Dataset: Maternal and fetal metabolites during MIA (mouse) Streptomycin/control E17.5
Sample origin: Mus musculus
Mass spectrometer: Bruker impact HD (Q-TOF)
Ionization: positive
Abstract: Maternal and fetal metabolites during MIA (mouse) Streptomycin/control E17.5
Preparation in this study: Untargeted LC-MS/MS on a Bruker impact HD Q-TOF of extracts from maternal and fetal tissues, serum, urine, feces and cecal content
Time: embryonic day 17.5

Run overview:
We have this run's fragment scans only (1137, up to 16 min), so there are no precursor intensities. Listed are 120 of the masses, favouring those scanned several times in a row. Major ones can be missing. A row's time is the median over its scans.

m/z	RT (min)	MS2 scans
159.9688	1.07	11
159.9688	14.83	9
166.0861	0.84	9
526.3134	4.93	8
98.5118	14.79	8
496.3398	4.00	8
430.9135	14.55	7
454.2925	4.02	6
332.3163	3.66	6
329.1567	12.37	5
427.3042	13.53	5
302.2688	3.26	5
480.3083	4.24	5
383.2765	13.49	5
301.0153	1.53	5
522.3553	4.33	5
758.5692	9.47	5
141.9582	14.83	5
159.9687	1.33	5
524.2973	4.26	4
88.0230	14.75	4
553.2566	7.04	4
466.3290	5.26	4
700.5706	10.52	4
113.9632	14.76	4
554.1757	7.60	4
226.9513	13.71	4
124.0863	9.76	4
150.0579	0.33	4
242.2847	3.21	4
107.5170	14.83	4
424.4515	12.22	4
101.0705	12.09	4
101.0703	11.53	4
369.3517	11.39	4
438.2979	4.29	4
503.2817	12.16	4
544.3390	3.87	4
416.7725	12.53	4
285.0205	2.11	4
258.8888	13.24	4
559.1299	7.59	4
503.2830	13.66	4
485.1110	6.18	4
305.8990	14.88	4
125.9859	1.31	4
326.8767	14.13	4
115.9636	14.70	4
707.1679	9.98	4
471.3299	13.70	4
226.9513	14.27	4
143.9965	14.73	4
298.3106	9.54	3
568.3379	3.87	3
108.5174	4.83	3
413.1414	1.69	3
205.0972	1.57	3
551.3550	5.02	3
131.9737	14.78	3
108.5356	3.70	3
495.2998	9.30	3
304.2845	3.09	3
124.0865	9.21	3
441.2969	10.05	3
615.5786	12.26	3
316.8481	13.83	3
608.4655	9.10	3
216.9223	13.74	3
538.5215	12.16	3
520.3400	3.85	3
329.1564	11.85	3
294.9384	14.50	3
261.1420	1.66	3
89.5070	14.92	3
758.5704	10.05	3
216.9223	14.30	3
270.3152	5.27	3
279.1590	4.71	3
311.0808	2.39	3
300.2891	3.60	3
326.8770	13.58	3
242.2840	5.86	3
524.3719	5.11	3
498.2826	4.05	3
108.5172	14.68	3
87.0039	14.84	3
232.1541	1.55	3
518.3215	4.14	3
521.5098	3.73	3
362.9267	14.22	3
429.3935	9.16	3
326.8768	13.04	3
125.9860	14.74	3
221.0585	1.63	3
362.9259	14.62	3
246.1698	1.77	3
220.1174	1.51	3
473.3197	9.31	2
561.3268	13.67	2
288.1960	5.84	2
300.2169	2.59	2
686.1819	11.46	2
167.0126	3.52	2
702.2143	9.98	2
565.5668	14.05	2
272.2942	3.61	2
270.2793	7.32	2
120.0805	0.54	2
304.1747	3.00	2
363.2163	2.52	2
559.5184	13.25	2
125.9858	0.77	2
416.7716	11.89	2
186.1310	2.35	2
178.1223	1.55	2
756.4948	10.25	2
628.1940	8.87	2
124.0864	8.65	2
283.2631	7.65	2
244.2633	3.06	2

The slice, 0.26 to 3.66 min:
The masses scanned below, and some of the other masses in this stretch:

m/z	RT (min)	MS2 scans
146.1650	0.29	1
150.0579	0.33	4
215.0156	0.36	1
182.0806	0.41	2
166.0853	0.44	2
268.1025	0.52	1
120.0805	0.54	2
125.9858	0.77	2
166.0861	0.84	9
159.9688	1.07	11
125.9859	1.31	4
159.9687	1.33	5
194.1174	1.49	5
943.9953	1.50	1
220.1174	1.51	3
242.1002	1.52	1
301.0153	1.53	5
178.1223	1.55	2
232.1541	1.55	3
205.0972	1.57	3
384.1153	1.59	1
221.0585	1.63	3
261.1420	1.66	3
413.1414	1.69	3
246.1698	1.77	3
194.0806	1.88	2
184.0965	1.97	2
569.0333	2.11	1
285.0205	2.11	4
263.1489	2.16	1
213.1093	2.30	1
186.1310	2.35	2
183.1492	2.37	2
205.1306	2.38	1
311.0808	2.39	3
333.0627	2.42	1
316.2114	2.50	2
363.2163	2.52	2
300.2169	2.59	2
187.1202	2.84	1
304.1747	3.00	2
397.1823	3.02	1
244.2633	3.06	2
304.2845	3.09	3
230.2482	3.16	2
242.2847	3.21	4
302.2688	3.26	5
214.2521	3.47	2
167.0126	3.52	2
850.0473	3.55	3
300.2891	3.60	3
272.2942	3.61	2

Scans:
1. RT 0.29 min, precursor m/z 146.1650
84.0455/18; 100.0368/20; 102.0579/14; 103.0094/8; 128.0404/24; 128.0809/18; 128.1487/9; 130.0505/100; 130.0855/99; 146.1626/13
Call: Ion formula C7H20N3+; adduct and structure open.

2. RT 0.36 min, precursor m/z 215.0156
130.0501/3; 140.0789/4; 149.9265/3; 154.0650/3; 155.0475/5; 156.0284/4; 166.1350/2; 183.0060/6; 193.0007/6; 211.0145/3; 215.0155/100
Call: Best ion formula, uncertain: C6H8NaO7+. This ion alone may not settle the call.

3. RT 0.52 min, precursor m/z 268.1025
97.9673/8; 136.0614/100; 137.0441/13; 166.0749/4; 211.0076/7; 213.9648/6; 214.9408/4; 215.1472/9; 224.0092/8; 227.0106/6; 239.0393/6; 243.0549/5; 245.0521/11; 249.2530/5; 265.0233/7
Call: Best ion formula, uncertain: C10H14N5O4+. This scan alone may not settle the call. (p = 0.90).
Peak assignments: 136.0614 C5H6N5+
Ranked candidates for C10H13N5O4 [M+H]+: Adenosine, Nc1ncnc2c1ncn2C1OC(CO)C(O)C1O: 8%; 2-(hydroxymethyl)-5-(2-imino-1H-purin-9-yl)oxolane-3,4-diol, N=c1nc2c(c[nH]1)ncn2C1OC(CO)C(O)C1O: 3%; not listed: 89%

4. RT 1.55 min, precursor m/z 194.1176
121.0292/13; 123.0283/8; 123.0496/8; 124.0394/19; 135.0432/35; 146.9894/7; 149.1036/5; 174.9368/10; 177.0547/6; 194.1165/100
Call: C11H16NO2+; most likely C11H15NO2 as [M+H]+. No structure assigned. (p = 0.91).
Peak assignments: 121.0292 C7H5O2+; 124.0394 C6H6NO2+; 135.0432 C8H7O2+; 194.1165 precursor

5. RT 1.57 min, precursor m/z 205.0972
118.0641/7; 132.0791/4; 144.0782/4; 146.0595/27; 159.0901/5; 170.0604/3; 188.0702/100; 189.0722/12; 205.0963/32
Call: [M+H]+, C11H12N2O2, NC(Cc1c[nH]c2ccccc12)C(=O)O, Tryptophan [level 2] Alternative with the same formula: O=C(O)CNCc1c[nH]c2ccccc12.
Peak assignments: 118.0641 C8H8N+; 146.0595 C9H8NO+; 170.0604 C11H8NO+; 188.0702 C11H10NO2+; 205.0963 precursor

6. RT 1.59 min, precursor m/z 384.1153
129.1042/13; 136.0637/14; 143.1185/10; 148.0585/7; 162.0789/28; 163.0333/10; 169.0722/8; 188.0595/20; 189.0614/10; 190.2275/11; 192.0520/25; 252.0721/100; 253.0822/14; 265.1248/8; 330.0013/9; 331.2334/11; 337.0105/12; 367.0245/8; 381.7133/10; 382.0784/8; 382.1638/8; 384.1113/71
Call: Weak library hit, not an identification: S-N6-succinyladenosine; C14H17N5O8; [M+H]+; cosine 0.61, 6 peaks. No formula scored well. Losses from the precursor: C5H8O4 to 252.0721.

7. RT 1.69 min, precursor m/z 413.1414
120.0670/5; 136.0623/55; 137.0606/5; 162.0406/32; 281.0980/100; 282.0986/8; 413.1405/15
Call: Putatively N6-Threonylcarbamoyladenosine (C15H20N6O8, [M+H]+): CC(O)C(NC(=O)Nc1ncnc2c1ncn2C1OC(CO)C(O)C1O)C(=O)O.
Peak assignments: 120.0670 C4H10NO3+; 136.0623 C5H6N5+ protonated adenine; 413.1405 precursor

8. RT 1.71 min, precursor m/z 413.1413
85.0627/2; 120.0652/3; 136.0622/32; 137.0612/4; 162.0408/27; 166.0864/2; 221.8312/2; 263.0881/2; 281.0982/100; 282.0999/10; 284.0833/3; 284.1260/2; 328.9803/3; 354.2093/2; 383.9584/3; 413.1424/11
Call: [M+H]+ of C15H20N6O8. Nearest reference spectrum N6-Threonylcarbamoyladenosine, CC(O)C(NC(=O)Nc1ncnc2c1ncn2C1OC(CO)C(O)C1O)C(=O)O; the fit is partial, so an isomer is as likely.
Peak assignments: 120.0652 C4H10NO3+; 136.0622 C5H6N5+; 413.1424 precursor

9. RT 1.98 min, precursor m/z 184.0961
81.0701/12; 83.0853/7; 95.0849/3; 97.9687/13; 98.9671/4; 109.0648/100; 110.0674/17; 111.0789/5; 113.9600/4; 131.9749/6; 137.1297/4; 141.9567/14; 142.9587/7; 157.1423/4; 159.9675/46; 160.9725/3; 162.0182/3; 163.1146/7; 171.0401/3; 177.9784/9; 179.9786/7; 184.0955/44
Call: Ion formula C9H14NO3+; adduct and structure open. (p = 0.99). Class: Carboxylic acids and derivatives.
Peak assignments: 81.0701 C6H9+; 83.0853 C6H11+; 109.0648 C7H9O+; 184.0955 precursor

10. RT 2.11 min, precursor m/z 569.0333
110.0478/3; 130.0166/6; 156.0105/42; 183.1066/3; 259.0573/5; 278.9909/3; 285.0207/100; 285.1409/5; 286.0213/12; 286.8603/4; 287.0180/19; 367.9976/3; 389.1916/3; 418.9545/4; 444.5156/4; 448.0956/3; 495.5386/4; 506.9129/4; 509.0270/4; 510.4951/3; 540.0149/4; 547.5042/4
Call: Best ion formula, uncertain: C20H19Cl2N8O4S2+. This ion alone may not settle the call. (p = 0.52).
Peak assignments: 130.0166 C4H5ClN3+

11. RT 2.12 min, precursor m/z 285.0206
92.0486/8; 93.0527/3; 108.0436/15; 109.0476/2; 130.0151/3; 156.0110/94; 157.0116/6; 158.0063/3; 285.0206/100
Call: Ion formula C10H10ClN4O2S+; adduct and structure open. (p = 1.00).
Peak assignments: 92.0486 C6H6N+; 156.0110 C6H6NO2S+; 285.0206 precursor

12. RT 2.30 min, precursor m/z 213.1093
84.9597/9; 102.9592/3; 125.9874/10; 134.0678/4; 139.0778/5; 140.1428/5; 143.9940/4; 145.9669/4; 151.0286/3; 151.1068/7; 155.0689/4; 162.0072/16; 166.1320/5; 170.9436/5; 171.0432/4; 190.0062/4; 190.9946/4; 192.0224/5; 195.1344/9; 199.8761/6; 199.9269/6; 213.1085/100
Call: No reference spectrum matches. No formula scored well.

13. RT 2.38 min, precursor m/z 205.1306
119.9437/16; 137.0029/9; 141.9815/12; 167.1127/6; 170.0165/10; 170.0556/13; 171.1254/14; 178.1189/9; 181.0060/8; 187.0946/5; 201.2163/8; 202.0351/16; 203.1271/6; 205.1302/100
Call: Ion formula C10H18N2NaO+; adduct and structure open. This ion alone may not settle the call.

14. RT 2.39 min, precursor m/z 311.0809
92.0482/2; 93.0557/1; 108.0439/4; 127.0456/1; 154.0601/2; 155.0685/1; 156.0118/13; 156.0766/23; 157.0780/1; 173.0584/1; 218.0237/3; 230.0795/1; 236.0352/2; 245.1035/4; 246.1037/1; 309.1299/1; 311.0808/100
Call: Sulfadimethoxine, C12H14N4O4S, [M+H]+, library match (level 2). SMILES COc1cc(NS(=O)(=O)c2ccc(N)cc2)nc(OC)n1.
Peak assignments: 93.0557 C3H9O3+; 108.0439 C6H6NO+; 156.0118 C6H6NO2S+; 156.0766 C6H10N3O2+; 218.0237 C6H8N3O4S+; 245.1035 C12H13N4O2+; 311.0808 precursor

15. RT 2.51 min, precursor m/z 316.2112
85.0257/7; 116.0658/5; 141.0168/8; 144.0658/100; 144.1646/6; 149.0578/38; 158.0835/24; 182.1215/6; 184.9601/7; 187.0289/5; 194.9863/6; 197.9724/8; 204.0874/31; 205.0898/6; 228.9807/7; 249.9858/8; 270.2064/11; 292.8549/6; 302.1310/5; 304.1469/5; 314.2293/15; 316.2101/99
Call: C16H30NO5+; most likely C16H29NO5 as [M+H]+. No structure assigned. (p = 0.76).
Peak assignments: 144.0658 C6H10NO3+; 204.0874 C8H14NO5+; 270.2064 C15H28NO3+; 316.2101 precursor

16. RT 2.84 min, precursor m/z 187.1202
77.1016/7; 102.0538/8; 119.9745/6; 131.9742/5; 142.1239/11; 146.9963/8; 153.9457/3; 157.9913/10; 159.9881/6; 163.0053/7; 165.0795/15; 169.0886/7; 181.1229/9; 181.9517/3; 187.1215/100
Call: Ion formula C10H16N2Na+; adduct and structure open. This ion alone may not settle the call.

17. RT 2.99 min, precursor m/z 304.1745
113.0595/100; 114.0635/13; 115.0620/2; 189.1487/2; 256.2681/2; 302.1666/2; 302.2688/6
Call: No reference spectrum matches. Tentative formulas, best first: C14H26NO6+, score 0.47.

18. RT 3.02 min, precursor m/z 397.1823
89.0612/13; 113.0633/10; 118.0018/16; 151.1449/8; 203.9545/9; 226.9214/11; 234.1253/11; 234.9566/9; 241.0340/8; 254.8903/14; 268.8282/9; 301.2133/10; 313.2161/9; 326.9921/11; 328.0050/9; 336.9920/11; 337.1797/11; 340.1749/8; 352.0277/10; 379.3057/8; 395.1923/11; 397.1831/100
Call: Best ion formula, uncertain: C19H29N2O5S+. This scan alone may not settle the call.

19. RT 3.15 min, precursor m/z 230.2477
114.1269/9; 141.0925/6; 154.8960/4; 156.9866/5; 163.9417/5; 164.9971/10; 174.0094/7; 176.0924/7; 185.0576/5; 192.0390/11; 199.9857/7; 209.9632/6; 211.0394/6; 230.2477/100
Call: C14H32NO+; most likely C14H31NO as [M+H]+. No structure assigned.

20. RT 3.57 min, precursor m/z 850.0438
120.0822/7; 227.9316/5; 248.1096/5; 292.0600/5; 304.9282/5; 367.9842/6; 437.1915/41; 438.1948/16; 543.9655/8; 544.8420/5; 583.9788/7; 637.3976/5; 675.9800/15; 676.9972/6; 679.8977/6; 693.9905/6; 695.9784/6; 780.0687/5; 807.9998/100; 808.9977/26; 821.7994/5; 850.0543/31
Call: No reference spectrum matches. No formula scored well. Losses from the precursor: C3H6 to 807.9998.

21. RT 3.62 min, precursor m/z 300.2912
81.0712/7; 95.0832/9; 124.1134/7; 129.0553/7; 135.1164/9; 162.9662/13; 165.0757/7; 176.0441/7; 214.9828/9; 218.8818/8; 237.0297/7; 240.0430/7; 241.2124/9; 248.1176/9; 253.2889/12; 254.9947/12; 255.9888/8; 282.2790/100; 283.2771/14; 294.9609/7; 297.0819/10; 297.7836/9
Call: Ion formula C18H38NO2+; adduct and structure open. (p = 0.98).
Peak assignments: 81.0712 C6H9+; 124.1134 C8H14N+; 135.1164 C10H15+; 282.2790 C18H36NO+

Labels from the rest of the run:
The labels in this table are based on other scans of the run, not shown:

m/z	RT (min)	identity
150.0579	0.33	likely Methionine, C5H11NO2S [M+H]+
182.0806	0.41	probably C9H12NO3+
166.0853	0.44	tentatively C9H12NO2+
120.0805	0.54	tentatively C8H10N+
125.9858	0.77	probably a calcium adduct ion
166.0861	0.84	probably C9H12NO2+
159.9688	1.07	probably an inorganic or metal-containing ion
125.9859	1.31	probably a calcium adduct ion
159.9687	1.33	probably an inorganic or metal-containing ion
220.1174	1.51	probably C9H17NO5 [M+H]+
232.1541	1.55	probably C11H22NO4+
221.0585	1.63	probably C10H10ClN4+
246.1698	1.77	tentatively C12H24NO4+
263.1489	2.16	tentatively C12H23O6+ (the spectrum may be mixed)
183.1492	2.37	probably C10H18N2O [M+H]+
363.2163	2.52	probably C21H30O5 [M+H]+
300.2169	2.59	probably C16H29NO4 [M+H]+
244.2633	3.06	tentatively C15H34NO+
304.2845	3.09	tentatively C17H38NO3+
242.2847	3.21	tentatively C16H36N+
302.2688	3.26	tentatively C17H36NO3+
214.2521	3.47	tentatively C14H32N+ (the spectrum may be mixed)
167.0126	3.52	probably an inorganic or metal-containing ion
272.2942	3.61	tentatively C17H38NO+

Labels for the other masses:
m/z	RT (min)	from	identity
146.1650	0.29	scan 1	probably C7H20N3+
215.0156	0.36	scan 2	tentatively C6H8NaO7+
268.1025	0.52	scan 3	tentatively C10H14N5O4+
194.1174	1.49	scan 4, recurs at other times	probably C11H15NO2 [M+H]+ (perhaps background, or a peak's tail)
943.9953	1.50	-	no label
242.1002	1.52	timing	probably [M+Na]+ of the molecule that gives 220.1174 (C9H17NO5)
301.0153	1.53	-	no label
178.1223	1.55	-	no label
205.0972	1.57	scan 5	putatively Tryptophan or an isomer, C11H12N2O2 [M+H]+
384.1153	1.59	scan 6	no label
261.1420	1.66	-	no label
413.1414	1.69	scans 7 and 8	putatively N6-Threonylcarbamoyladenosine, C15H20N6O8 [M+H]+
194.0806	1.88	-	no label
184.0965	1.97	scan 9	C9H14NO3+
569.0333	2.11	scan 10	tentatively C20H19Cl2N8O4S2+
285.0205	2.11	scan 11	C10H10ClN4O2S+
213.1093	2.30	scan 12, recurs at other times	no label (perhaps background, or a peak's tail)
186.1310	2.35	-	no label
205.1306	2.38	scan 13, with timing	probably [M+Na]+ of the molecule that gives 183.1492 (C10H18N2O)
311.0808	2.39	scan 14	putatively Sulfadimethoxine, C12H14N4O4S [M+H]+, often an added standard
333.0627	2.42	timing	probably [M+Na]+ of the molecule that gives 311.0808 (putatively Sulfadimethoxine), often an added standard
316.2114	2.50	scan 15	probably C16H29NO5 [M+H]+
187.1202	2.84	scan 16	probably C10H16N2Na+
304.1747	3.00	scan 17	no label
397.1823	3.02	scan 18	tentatively C19H29N2O5S+
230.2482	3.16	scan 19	probably C14H31NO [M+H]+
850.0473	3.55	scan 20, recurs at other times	no label (perhaps background, or a peak's tail)
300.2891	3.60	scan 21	C18H38NO2+

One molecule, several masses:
- At 1.51 min, 2 masses probably come from one molecule, C9H17NO5: 220.1174 [M+H]+ and 242.1002 [M+Na]+.
- At 2.37 min, 2 masses probably come from one molecule, C10H18N2O: 183.1492 [M+H]+ and 205.1306 [M+Na]+.
- At 2.39 min, 2 masses probably come from one molecule, putatively Sulfadimethoxine (C12H14N4O4S), often an added standard: 311.0808 [M+H]+ and 333.0627 [M+Na]+.